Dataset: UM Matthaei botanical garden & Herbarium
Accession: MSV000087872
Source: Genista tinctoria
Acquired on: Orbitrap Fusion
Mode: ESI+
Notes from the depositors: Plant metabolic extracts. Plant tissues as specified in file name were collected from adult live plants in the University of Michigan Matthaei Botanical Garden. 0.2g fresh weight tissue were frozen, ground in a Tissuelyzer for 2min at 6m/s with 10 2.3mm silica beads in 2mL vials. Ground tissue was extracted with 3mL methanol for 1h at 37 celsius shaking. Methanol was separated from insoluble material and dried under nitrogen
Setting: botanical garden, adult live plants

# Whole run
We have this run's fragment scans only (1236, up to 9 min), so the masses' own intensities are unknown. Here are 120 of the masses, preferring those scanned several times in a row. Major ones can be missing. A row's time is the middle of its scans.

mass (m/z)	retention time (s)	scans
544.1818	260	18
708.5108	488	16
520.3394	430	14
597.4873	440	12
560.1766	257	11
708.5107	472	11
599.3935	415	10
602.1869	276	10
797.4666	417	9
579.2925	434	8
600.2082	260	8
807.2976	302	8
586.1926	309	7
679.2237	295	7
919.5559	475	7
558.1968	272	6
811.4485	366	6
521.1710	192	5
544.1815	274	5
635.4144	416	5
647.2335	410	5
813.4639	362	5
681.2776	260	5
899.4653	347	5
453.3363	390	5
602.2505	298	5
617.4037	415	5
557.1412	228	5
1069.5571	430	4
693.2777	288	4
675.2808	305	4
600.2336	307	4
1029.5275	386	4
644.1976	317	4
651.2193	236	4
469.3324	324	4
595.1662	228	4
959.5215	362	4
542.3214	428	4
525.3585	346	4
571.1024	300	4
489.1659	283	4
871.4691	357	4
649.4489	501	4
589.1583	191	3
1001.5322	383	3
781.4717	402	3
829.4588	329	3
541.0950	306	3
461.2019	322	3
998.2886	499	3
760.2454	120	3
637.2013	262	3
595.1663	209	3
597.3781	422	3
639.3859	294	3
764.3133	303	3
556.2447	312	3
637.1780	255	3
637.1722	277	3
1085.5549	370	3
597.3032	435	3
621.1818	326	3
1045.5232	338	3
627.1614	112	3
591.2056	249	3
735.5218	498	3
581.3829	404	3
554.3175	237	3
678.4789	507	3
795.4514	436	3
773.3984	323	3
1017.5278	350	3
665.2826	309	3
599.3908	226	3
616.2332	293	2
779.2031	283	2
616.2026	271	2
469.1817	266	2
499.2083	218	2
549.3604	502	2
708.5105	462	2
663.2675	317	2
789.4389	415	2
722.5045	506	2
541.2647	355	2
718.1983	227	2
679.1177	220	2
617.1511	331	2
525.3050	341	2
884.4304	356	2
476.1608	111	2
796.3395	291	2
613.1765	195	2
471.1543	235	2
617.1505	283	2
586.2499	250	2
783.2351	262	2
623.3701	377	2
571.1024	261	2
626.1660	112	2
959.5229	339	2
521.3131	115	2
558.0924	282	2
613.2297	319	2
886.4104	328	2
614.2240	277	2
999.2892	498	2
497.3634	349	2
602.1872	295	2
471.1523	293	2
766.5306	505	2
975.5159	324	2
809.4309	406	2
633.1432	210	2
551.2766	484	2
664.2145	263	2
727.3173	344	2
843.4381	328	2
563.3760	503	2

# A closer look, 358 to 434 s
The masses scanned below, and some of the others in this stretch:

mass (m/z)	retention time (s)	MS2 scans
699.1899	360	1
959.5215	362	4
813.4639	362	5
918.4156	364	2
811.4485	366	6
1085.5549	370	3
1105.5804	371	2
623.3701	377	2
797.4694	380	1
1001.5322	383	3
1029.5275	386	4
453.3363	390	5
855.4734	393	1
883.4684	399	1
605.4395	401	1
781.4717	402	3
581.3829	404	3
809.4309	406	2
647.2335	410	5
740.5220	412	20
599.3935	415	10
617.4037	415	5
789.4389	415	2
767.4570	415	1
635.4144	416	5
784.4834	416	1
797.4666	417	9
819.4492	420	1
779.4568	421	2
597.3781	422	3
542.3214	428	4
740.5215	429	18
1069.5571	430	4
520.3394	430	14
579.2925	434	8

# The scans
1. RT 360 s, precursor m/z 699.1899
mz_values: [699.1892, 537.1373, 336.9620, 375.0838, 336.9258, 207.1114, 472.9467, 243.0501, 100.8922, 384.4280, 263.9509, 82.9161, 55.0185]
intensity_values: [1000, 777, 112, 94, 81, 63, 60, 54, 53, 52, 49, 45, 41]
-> Ion formula probably C32H36NaO16+. Confidence 0.87.
Annotated peaks: 55.0185 C3H3O+; 243.0501 C10H11O7+; 375.0838 C20H16NaO6+; 537.1373 C26H26NaO11+ loss of C6H10O5; 699.1892 C32H36NaO16+ precursor

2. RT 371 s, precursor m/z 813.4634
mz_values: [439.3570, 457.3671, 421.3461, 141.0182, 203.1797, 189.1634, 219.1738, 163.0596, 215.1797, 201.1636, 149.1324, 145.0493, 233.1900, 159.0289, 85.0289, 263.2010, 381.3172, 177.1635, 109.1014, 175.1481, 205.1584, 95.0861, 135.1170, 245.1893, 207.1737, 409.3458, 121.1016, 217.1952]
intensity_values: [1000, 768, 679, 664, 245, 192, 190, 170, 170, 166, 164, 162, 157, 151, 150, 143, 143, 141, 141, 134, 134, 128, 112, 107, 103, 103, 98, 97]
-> [M+H]+ of C42H68O15; a weak lead is Kudzusaponin SA1, CC1(C)CC2C3=CCC4C5(C)CCC(OC6OC(C(=O)O)C(O)C(O)C6OC6OC(CO)C(O)C(O)C6O)C(C)(CO)C5CCC4(C)C3(C)CCC2(C)C(O)C1O or something close to it. Confidence 0.52.
Candidates for C42H68O15 [M+H]+, with the chance of each: Kudzusaponin SA1, CC1(C)CC2C3=CCC4C5(C)CCC(OC6OC(C(=O)O)C(O)C(O)C6OC6OC(CO)C(O)C(O)C6O)C(C)(CO)C5CCC4(C)C3(C)CCC2(C)C(O)C1O 0.16; other 0.84
Annotated peaks: 85.0289 C4H5O2+; 95.0861 C7H11+; 109.1014 C8H13+; 121.1016 C9H13+; 135.1170 C10H15+; 141.0182 C6H5O4+; 145.0493 C6H9O4+; 149.1324 C11H17+; 159.0289 C6H7O5+; 163.0596 C6H11O5+; 175.1481 C13H19+; 177.1635 C13H21+; 189.1634 C14H21+; 201.1636 C15H21+; 203.1797 C15H23+; 205.1584 C14H21O+; 207.1737 C14H23O+; 215.1797 C16H23+; 217.1952 C16H25+; 219.1738 C15H23O+; 233.1900 C16H25O+; 245.1893 C17H25O+; 263.2010 C17H27O2+; 381.3172 C27H41O+; 409.3458 C29H45O+; 421.3461 C30H45O+; 439.3570 C30H47O2+; 457.3671 C30H49O3+

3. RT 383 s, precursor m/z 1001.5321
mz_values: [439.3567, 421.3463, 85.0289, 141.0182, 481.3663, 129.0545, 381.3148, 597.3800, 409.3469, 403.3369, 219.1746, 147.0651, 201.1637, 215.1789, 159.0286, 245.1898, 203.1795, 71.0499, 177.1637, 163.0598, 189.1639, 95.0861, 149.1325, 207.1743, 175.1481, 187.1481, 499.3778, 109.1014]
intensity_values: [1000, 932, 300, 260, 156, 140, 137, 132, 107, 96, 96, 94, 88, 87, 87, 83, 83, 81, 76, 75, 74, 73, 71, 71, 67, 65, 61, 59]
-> [M+H]+ of C50H80O20; a weak lead is CC(=O)OC1CC2(C)C(=CCC3C4(C)CCC(OC5OC(C(=O)O)C(O)C(OC6OC(CO)C(O)C(O)C6O)C5O)C(C)(C)C4CCC32C)C2CC(C)(C)CC(O)C12COC1OC(C)C(O)C(O)C1O or something close to it. Confidence 0.51. Likely class: Prenol lipids.
Annotated peaks: 71.0499 C4H7O+; 85.0289 C4H5O2+; 95.0861 C7H11+; 109.1014 C8H13+; 129.0545 C6H9O3+; 141.0182 C6H5O4+; 147.0651 C6H11O4+; 149.1325 C11H17+; 159.0286 C6H7O5+; 163.0598 C6H11O5+; 175.1481 C13H19+; 177.1637 C13H21+; 187.1481 C14H19+; 189.1639 C14H21+; 201.1637 C15H21+; 203.1795 C15H23+; 207.1743 C14H23O+; 215.1789 C16H23+; 219.1746 C15H23O+; 245.1898 C17H25O+; 381.3148 C27H41O+; 403.3369 C30H43+; 409.3469 C29H45O+; 421.3463 C30H45O+; 439.3567 C30H47O2+; 481.3663 C32H49O3+; 499.3778 C32H51O4+; 597.3800 C36H53O7+

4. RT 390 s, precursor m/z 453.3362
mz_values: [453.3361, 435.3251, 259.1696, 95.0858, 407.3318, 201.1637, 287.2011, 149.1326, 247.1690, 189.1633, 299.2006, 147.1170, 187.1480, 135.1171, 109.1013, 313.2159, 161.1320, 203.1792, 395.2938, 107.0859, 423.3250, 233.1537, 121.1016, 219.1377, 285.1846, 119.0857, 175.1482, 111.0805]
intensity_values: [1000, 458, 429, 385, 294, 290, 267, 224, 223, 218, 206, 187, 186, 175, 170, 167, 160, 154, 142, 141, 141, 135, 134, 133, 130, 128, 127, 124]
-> Ion formula C30H45O3+; adduct and structure open. Confidence 1.00.
Annotated peaks: 95.0858 C7H11+; 107.0859 C8H11+; 109.1013 C8H13+; 111.0805 C7H11O+; 119.0857 C9H11+; 121.1016 C9H13+; 135.1171 C10H15+; 147.1170 C11H15+; 149.1326 C11H17+; 161.1320 C12H17+; 175.1482 C13H19+; 187.1480 C14H19+; 189.1633 C14H21+; 201.1637 C15H21+; 203.1792 C15H23+; 219.1377 C14H19O2+; 233.1537 C15H21O2+; 247.1690 C16H23O2+; 259.1696 C17H23O2+ loss of C13H22O; 285.1846 C19H25O2+ loss of C11H20O; 287.2011 C19H27O2+ loss of C11H18O; 299.2006 C20H27O2+ loss of C10H18O; 313.2159 C21H29O2+ loss of C9H16O; 395.2938 C27H39O2+ loss of C3H6O; 407.3318 C29H43O+ loss of CH2O2; 423.3250 C29H43O2+ loss of CH2O; 435.3251 C30H43O2+ loss of H2O; 453.3361 C30H45O3+ precursor

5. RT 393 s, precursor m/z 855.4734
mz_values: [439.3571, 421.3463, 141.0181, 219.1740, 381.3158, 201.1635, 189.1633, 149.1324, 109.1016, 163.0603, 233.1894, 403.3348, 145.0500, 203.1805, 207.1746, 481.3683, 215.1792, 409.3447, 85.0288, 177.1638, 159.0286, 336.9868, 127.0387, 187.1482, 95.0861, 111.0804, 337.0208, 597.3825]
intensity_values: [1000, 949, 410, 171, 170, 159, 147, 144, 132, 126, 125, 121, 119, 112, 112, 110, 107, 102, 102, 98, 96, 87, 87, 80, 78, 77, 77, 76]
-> Likely formula C44H70O16 ([M+H]+, ion C44H71O16+). Confidence 0.89.
Annotated peaks: 85.0288 C4H5O2+; 95.0861 C7H11+; 109.1016 C8H13+; 111.0804 C7H11O+; 127.0387 C6H7O3+; 141.0181 C6H5O4+; 145.0500 C6H9O4+; 149.1324 C11H17+; 159.0286 C6H7O5+; 163.0603 C6H11O5+; 177.1638 C13H21+; 187.1482 C14H19+; 189.1633 C14H21+; 201.1635 C15H21+; 203.1805 C15H23+; 207.1746 C14H23O+; 215.1792 C16H23+; 219.1740 C15H23O+; 233.1894 C16H25O+; 337.0208 C14H9O10+; 381.3158 C27H41O+; 403.3348 C30H43+; 421.3463 C30H45O+; 439.3571 C30H47O2+; 481.3683 C32H49O3+; 597.3825 C29H57O12+

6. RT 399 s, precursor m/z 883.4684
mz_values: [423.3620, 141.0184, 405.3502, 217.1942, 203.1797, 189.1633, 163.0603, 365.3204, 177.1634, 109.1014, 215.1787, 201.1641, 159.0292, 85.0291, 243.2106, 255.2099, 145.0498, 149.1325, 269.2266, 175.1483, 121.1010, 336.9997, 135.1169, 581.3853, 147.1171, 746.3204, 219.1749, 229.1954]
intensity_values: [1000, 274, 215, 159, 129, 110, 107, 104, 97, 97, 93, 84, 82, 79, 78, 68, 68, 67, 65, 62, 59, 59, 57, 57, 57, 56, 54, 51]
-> Likely formula C45H70O17 ([M+H]+, ion C45H71O17+). Confidence 0.81.
Annotated peaks: 85.0291 C4H5O2+; 109.1014 C8H13+; 121.1010 C9H13+; 135.1169 C10H15+; 141.0184 C6H5O4+; 145.0498 C6H9O4+; 147.1171 C11H15+; 149.1325 C11H17+; 159.0292 C6H7O5+; 163.0603 C6H11O5+; 175.1483 C13H19+; 177.1634 C13H21+; 189.1633 C14H21+; 201.1641 C15H21+; 203.1797 C15H23+; 215.1787 C16H23+; 217.1942 C16H25+; 219.1749 C15H23O+; 229.1954 C17H25+; 243.2106 C18H27+; 255.2099 C19H27+; 269.2266 C20H29+; 365.3204 C27H41+; 405.3502 C30H45+; 423.3620 C30H47O+; 581.3853 C36H53O6+

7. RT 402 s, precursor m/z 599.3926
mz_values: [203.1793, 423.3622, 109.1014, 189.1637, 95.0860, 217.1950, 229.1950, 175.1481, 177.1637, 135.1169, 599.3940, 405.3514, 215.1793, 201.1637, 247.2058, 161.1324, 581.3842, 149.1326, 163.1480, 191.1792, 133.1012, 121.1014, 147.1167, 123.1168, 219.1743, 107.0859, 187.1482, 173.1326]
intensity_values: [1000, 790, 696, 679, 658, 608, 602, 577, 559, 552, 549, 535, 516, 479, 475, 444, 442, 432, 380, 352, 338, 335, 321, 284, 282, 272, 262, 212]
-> Ion formula C36H55O7+; adduct and structure open. Confidence 1.00.
Annotated peaks: 95.0860 C7H11+; 107.0859 C8H11+; 109.1014 C8H13+; 121.1014 C9H13+; 123.1168 C9H15+; 133.1012 C10H13+; 135.1169 C10H15+; 147.1167 C11H15+; 149.1326 C11H17+; 161.1324 C12H17+; 163.1480 C12H19+; 173.1326 C13H17+; 175.1481 C13H19+; 177.1637 C13H21+; 187.1482 C14H19+; 189.1637 C14H21+; 191.1792 C14H23+; 201.1637 C15H21+; 203.1793 C15H23+; 215.1793 C16H23+; 217.1950 C16H25+; 219.1743 C15H23O+; 229.1950 C17H25+; 247.2058 C17H27O+; 405.3514 C30H45+ loss of C6H10O7; 423.3622 C30H47O+ loss of C6H8O6; 581.3842 C36H53O6+ loss of H2O; 599.3940 C36H55O7+ precursor

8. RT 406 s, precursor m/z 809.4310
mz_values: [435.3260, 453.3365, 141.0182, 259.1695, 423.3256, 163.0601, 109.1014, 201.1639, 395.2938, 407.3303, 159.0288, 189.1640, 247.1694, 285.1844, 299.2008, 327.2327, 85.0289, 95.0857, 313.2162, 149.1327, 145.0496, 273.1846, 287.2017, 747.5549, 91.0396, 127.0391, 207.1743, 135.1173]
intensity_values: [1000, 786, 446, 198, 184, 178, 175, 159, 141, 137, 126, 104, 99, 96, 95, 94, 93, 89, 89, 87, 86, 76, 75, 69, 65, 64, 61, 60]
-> Likely formula C42H64O15 ([M+H]+, ion C42H65O15+). Confidence 0.81.
Candidates for C42H64O15 [M+H]+, with the chance of each: CC12CC(OC1=O)C1(C)CCC3(C)C(=CCC4C5(C)CCC(OC6OC(C(=O)O)C(O)C(O)C6OC6OC(CO)C(O)C(O)C6O)C(C)(CO)C5CCC43C)C1C2 0.23; other 0.77
Annotated peaks: 85.0289 C4H5O2+; 91.0396 C3H7O3+; 95.0857 C7H11+; 109.1014 C8H13+; 127.0391 C6H7O3+; 135.1173 C10H15+; 141.0182 C6H5O4+; 145.0496 C6H9O4+; 149.1327 C11H17+; 159.0288 C6H7O5+; 163.0601 C6H11O5+; 189.1640 C14H21+; 201.1639 C15H21+; 207.1743 C14H23O+; 247.1694 C16H23O2+; 259.1695 C17H23O2+; 273.1846 C18H25O2+; 285.1844 C19H25O2+; 287.2017 C19H27O2+; 299.2008 C20H27O2+; 313.2162 C21H29O2+; 327.2327 C22H31O2+; 395.2938 C27H39O2+; 407.3303 C29H43O+; 423.3256 C29H43O2+; 435.3260 C30H43O2+; 453.3365 C30H45O3+

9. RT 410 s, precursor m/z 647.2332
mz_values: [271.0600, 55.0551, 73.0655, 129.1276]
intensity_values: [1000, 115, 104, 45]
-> Ion formula probably C32H39O14+. Confidence 0.85. Likely class: Isoflavonoids.
Annotated peaks: 55.0551 C4H7+; 73.0655 C4H9O+; 129.1276 C8H17O+; 271.0600 C15H11O5+

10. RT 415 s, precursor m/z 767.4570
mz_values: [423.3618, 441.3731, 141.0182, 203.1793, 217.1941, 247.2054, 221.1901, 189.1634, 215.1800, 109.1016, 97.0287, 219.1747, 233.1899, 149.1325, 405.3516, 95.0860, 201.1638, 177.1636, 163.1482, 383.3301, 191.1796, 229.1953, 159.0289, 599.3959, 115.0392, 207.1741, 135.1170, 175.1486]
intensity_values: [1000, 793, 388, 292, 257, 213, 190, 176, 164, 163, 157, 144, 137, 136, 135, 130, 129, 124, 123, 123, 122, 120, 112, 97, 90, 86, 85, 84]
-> [M+H]+ of C41H66O13; probably Soyasaponin IV, CC1(C)CC(O)C2(C)CCC3(C)C(=CCC4C5(C)CCC(OC6OC(C(=O)O)C(O)C(O)C6OC6OCC(O)C(O)C6O)C(C)(CO)C5CCC43C)C2C1 or a near isomer. Confidence 0.83.
Candidates for C41H66O13 [M+H]+, with the chance of each: Soyasaponin IV, CC1(C)CC(O)C2(C)CCC3(C)C(=CCC4C5(C)CCC(OC6OC(C(=O)O)C(O)C(O)C6OC6OCC(O)C(O)C6O)C(C)(CO)C5CCC43C)C2C1 0.30; CC1(C)CC(O)C2(C)CCC3(C)C(=CCC4C5(C)CCC(OC6OC(C(=O)O)C(O)C(O)C6OC6OC(CO)C(O)C6O)C(C)(CO)C5CCC43C)C2C1 0.05; other 0.65
Annotated peaks: 95.0860 C7H11+; 97.0287 C5H5O2+; 109.1016 C8H13+; 115.0392 C5H7O3+; 135.1170 C10H15+; 141.0182 C6H5O4+; 149.1325 C11H17+; 159.0289 C6H7O5+; 163.1482 C12H19+; 175.1486 C13H19+; 177.1636 C13H21+; 189.1634 C14H21+; 191.1796 C14H23+; 201.1638 C15H21+; 203.1793 C15H23+; 207.1741 C14H23O+; 215.1800 C16H23+; 219.1747 C15H23O+; 221.1901 C15H25O+; 229.1953 C17H25+; 233.1899 C16H25O+; 247.2054 C17H27O+; 383.3301 C27H43O+; 405.3516 C30H45+; 423.3618 C30H47O+; 441.3731 C30H49O2+; 599.3959 C36H55O7+ loss of C5H12O6

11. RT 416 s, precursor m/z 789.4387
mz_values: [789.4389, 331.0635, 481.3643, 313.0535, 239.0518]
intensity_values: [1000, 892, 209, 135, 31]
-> Elutes with scan 10, and together they fit one molecule, C41H66O13, as [M+H]+ there and [M+Na]+ here. [M+Na]+ of C41H66O13; probably Soyasaponin IV, CC1(C)CC(O)C2(C)CCC3(C)C(=CCC4C5(C)CCC(OC6OC(C(=O)O)C(O)C(O)C6OC6OCC(O)C(O)C6O)C(C)(CO)C5CCC43C)C2C1 or a near isomer. Confidence 0.79.
Candidates for C41H66O13 [M+Na]+, with the chance of each: Soyasaponin IV, CC1(C)CC(O)C2(C)CCC3(C)C(=CCC4C5(C)CCC(OC6OC(C(=O)O)C(O)C(O)C6OC6OCC(O)C(O)C6O)C(C)(CO)C5CCC43C)C2C1 0.23; other 0.77
Annotated peaks: 313.0535 C11H14NaO9+; 331.0635 C11H16NaO10+; 481.3643 C30H50NaO3+; 789.4389 C41H66NaO13+ precursor

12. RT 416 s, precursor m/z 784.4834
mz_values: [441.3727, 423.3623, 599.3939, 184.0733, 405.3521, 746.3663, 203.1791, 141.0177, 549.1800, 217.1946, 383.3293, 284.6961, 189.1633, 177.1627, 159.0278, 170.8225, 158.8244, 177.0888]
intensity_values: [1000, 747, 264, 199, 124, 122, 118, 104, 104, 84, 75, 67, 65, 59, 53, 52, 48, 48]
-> Comes out with scan 10, and together they fit one molecule, C41H66O13, as [M+H]+ there and [M+NH4]+ here. [M+NH4]+ of C41H66O13; probably Soyasaponin IV, CC1(C)CC(O)C2(C)CCC3(C)C(=CCC4C5(C)CCC(OC6OC(C(=O)O)C(O)C(O)C6OC6OCC(O)C(O)C6O)C(C)(CO)C5CCC43C)C2C1 or a near isomer. Confidence 0.74.
Candidates for C41H66O13 [M+NH4]+, with the chance of each: Soyasaponin IV, CC1(C)CC(O)C2(C)CCC3(C)C(=CCC4C5(C)CCC(OC6OC(C(=O)O)C(O)C(O)C6OC6OCC(O)C(O)C6O)C(C)(CO)C5CCC43C)C2C1 0.43; CC1(C)CC(O)C2(C)CCC3(C)C(=CCC4C5(C)CCC(OC6OC(C(=O)O)C(O)C(O)C6OC6OC(CO)C(O)C6O)C(C)(CO)C5CCC43C)C2C1 0.07; other 0.50
Annotated peaks: 141.0177 C6H5O4+; 189.1633 C14H21+; 203.1791 C15H23+; 217.1946 C16H25+; 383.3293 C27H43O+; 405.3521 C30H45+; 423.3623 C30H47O+; 441.3727 C30H49O2+

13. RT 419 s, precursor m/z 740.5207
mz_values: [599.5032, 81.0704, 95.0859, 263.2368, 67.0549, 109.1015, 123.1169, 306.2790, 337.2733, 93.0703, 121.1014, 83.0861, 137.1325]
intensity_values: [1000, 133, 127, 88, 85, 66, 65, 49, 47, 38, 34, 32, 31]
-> Level 3: PE 36:4 | C41H74NO8P | [M+H]+.
Annotated peaks: 67.0549 C5H7+; 81.0704 C6H9+; 95.0859 C7H11+; 109.1015 C8H13+; 123.1169 C9H15+; 263.2368 C18H31O+; 306.2790 C20H36NO+; 337.2733 C21H37O3+; 599.5032 C39H67O4+ loss of C2H8NO4P

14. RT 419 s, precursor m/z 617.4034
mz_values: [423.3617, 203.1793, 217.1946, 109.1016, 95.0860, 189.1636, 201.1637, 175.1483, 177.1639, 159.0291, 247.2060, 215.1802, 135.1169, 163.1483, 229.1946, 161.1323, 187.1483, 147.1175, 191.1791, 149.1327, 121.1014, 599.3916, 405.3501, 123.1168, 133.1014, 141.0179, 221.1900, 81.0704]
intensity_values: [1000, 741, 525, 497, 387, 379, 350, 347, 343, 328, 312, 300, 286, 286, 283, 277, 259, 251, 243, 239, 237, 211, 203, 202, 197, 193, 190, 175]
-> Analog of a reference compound (CC(=O)OCC1(C)C(OC(C)=O)CCC2(C)CC3CCC4=C(CC(=O)C5C4(C)CCC(OC(C)=O)C5(C)C)CC3(C)CC21); mass difference +18.0106, +H2O. That gives C36H57O8+. Probably water added: a hydrated form, or a less dehydrated ion of the same compound; the site is not known. The formula is firmer than the structure.
Annotated peaks: 81.0704 C6H9+; 95.0860 C7H11+; 109.1016 C8H13+; 121.1014 C9H13+; 123.1168 C9H15+; 133.1014 C10H13+; 135.1169 C10H15+; 141.0179 C6H5O4+; 147.1175 C11H15+; 149.1327 C11H17+; 159.0291 C6H7O5+; 161.1323 C12H17+; 163.1483 C12H19+; 175.1483 C13H19+; 177.1639 C13H21+; 187.1483 C14H19+; 189.1636 C14H21+; 191.1791 C14H23+; 201.1637 C15H21+; 203.1793 C15H23+; 215.1802 C16H23+; 217.1946 C16H25+; 221.1900 C15H25O+; 229.1946 C17H25+; 247.2060 C17H27O+; 405.3501 C30H45+; 423.3617 C30H47O+ loss of C6H10O7

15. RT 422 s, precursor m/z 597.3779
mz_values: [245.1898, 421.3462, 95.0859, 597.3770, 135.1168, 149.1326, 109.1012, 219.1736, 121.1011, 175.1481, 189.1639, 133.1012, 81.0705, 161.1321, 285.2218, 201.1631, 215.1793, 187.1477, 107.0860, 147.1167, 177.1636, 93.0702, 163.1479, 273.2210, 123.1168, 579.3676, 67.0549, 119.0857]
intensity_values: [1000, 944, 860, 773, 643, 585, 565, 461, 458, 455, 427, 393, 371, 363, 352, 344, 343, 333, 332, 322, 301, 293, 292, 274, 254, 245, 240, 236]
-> Level 3: related to the [M+H]+ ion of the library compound, CC(=O)OCC1(C)C(OC(C)=O)CCC2(C)CC3CCC4C(=CC(=O)C5C(C)(C)C(OC(C)=O)CCC45C)CC3(C)CC21, with -H2 (-2.0157 Da). Ion C36H53O7+, neutral C36H52O7. The formula is firmer than the structure.
Annotated peaks: 81.0705 C6H9+; 93.0702 C7H9+; 95.0859 C7H11+; 107.0860 C8H11+; 109.1012 C8H13+; 119.0857 C9H11+; 121.1011 C9H13+; 123.1168 C9H15+; 133.1012 C10H13+; 135.1168 C10H15+; 147.1167 C11H15+; 149.1326 C11H17+; 161.1321 C12H17+; 163.1479 C12H19+; 175.1481 C13H19+; 177.1636 C13H21+; 187.1477 C14H19+; 189.1639 C14H21+; 201.1631 C15H21+; 215.1793 C16H23+; 219.1736 C15H23O+; 245.1898 C17H25O+; 421.3462 C30H45O+ loss of C6H8O6; 579.3676 C36H51O6+ loss of H2O; 597.3770 C36H53O7+ precursor

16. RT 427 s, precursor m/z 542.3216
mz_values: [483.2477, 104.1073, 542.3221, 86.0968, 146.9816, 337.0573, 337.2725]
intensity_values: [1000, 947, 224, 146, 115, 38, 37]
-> Likely formula C26H50NO7P ([M+Na]+, ion C26H50NNaO7P+). Confidence 0.99.
Annotated peaks: 86.0968 C5H12N+; 104.1073 C5H14NO+; 146.9816 C2H5NaO4P+; 483.2477 C23H41NaO7P+ loss of C3H9N; 542.3221 C26H50NNaO7P+ precursor

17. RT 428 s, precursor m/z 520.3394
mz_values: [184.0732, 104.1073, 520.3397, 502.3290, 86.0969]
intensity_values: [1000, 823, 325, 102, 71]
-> Appears at about the same time as scan 16, and the two masses fit one molecule, C26H50NO7P, as [M+Na]+ there and [M+H]+ here. lysophosphatidylcholine; LPC 18:2; C26H50NO7P; [M+H]+.
Annotated peaks: 86.0969 C5H12N+; 104.1073 C5H14NO+; 184.0732 C5H15NO4P+; 502.3290 C26H49NO6P+ loss of H2O; 520.3397 C26H51NO7P+ precursor

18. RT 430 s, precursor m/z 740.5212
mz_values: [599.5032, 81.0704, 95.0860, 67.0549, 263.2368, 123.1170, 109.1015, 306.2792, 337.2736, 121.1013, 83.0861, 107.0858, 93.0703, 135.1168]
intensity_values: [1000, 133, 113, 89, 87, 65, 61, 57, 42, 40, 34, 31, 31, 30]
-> Fragments are those of a phosphatidylethanolamine. Mass fits PE 36:4, C41H74NO8P, as [M+H]+. Only the total of carbons and double bonds is known.
Annotated peaks: 67.0549 C5H7+; 81.0704 C6H9+; 95.0860 C7H11+; 109.1015 C8H13+; 123.1170 C9H15+; 263.2368 C18H31O+; 306.2792 C20H36NO+; 337.2736 C21H37O3+; 599.5032 C39H67O4+ loss of C2H8NO4P

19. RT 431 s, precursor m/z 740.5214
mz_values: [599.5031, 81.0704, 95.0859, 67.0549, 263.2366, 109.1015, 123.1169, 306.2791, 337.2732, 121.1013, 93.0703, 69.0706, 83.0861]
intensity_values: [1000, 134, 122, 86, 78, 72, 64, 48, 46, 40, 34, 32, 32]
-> Lipid: PE 36:4 (C41H74NO8P, [M+H]+).
Annotated peaks: 67.0549 C5H7+; 81.0704 C6H9+; 95.0859 C7H11+; 109.1015 C8H13+; 121.1013 C9H13+; 123.1169 C9H15+; 263.2366 C18H31O+; 306.2791 C20H36NO+; 337.2732 C21H37O3+; 599.5031 C39H67O4+ loss of C2H8NO4P

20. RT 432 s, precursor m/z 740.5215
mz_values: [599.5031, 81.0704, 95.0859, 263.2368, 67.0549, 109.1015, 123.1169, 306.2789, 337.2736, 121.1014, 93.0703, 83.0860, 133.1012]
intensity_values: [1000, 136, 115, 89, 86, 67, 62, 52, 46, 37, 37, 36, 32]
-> PE 36:4, C41H74NO8P, [M+H]+; phosphatidylethanolamine by its class-specific fragments. Sum composition; the individual chains are not resolved.
Annotated peaks: 67.0549 C5H7+; 81.0704 C6H9+; 95.0859 C7H11+; 109.1015 C8H13+; 123.1169 C9H15+; 263.2368 C18H31O+; 306.2789 C20H36NO+; 337.2736 C21H37O3+; 599.5031 C39H67O4+ loss of C2H8NO4P

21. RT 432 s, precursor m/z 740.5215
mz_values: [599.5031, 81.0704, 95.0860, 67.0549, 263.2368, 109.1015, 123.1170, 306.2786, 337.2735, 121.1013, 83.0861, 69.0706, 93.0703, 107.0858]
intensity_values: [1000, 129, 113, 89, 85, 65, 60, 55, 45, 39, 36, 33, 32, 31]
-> phosphatidylethanolamine; PE 36:4; C41H74NO8P; [M+H]+.
Annotated peaks: 67.0549 C5H7+; 81.0704 C6H9+; 95.0860 C7H11+; 109.1015 C8H13+; 123.1170 C9H15+; 263.2368 C18H31O+; 306.2786 C20H36NO+; 337.2735 C21H37O3+; 599.5031 C39H67O4+ loss of C2H8NO4P

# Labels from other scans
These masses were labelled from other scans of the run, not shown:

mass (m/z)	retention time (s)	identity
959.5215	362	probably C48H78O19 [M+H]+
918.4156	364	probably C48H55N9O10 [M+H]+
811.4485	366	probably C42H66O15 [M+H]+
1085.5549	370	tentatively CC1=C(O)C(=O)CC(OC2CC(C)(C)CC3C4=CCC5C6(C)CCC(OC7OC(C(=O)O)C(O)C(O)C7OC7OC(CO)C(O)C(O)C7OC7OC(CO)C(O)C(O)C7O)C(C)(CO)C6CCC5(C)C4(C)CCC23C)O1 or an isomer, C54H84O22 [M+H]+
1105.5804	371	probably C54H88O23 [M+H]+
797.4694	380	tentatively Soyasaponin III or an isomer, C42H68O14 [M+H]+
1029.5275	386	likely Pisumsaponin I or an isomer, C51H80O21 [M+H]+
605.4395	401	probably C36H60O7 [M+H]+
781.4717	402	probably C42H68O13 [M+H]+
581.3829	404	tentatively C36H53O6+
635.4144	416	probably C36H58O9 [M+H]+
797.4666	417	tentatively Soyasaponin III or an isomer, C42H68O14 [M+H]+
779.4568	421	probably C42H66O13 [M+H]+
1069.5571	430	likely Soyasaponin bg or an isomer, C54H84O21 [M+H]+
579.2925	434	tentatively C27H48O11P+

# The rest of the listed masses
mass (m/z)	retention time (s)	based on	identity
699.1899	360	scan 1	tentatively C32H36NaO16+
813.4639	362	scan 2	tentatively Kudzusaponin SA1 or an isomer, C42H68O15 [M+H]+
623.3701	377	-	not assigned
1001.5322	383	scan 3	tentatively CC(=O)OC1CC2(C)C(=CCC3C4(C)CCC(OC5OC(C(=O)O)C(O)C(OC6OC(CO)C(O)C(O)C6O)C5O)C(C)(C)C4CCC32C)C2CC(C)(C)CC(O)C12COC1OC(C)C(O)C(O)C1O or an isomer, C50H80O20 [M+H]+
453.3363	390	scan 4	C30H45O3+
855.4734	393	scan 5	probably C44H70O16 [M+H]+
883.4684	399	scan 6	probably C45H70O17 [M+H]+
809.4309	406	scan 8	probably C42H64O15 [M+H]+
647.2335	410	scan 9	tentatively C32H39O14+
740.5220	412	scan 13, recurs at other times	PE 36:4, C41H74NO8P [M+H]+ (perhaps background, or a peak's tail)
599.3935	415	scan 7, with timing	probably [M+H-2H2O]+ of the molecule that gives 635.4144 (C36H58O9)
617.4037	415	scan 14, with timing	probably [M+H-H2O]+ of the molecule that gives 635.4144 (C36H58O9)
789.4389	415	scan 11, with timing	probably [M+Na]+ of the molecule that gives 767.4570 (likely Soyasaponin IV or an isomer)
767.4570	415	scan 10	likely Soyasaponin IV or an isomer, C41H66O13 [M+H]+
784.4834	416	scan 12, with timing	probably [M+NH4]+ of the molecule that gives 767.4570 (likely Soyasaponin IV or an isomer)
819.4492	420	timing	probably [M+Na]+ of the molecule that gives 797.4666 (tentatively Soyasaponin III or an isomer)
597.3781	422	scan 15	probably C36H52O7 [M+H]+
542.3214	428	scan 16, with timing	probably [M+Na]+ of the molecule that gives 520.3394 (LPC 18:2)
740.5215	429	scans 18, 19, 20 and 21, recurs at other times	PE 36:4, C41H74NO8P [M+H]+ (perhaps background, or a peak's tail)
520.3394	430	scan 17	LPC 18:2, C26H50NO7P [M+H]+

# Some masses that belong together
- At 415 s, 3 masses probably come from one molecule, likely Soyasaponin IV or an isomer (C41H66O13): 767.4570 [M+H]+, 789.4389 [M+Na]+ and 784.4834 [M+NH4]+.
- At 416 s, 3 masses probably come from one molecule, C36H58O9: 635.4144 [M+H]+, 617.4037 [M+H-H2O]+ and 599.3935 [M+H-2H2O]+.
- At 417 s, 2 masses probably come from one molecule, tentatively Soyasaponin III or an isomer (C42H68O14): 797.4666 [M+H]+ and 819.4492 [M+Na]+.
- At 430 s, 2 masses probably come from one molecule, LPC 18:2 (C26H50NO7P): 520.3394 [M+H]+ and 542.3214 [M+Na]+.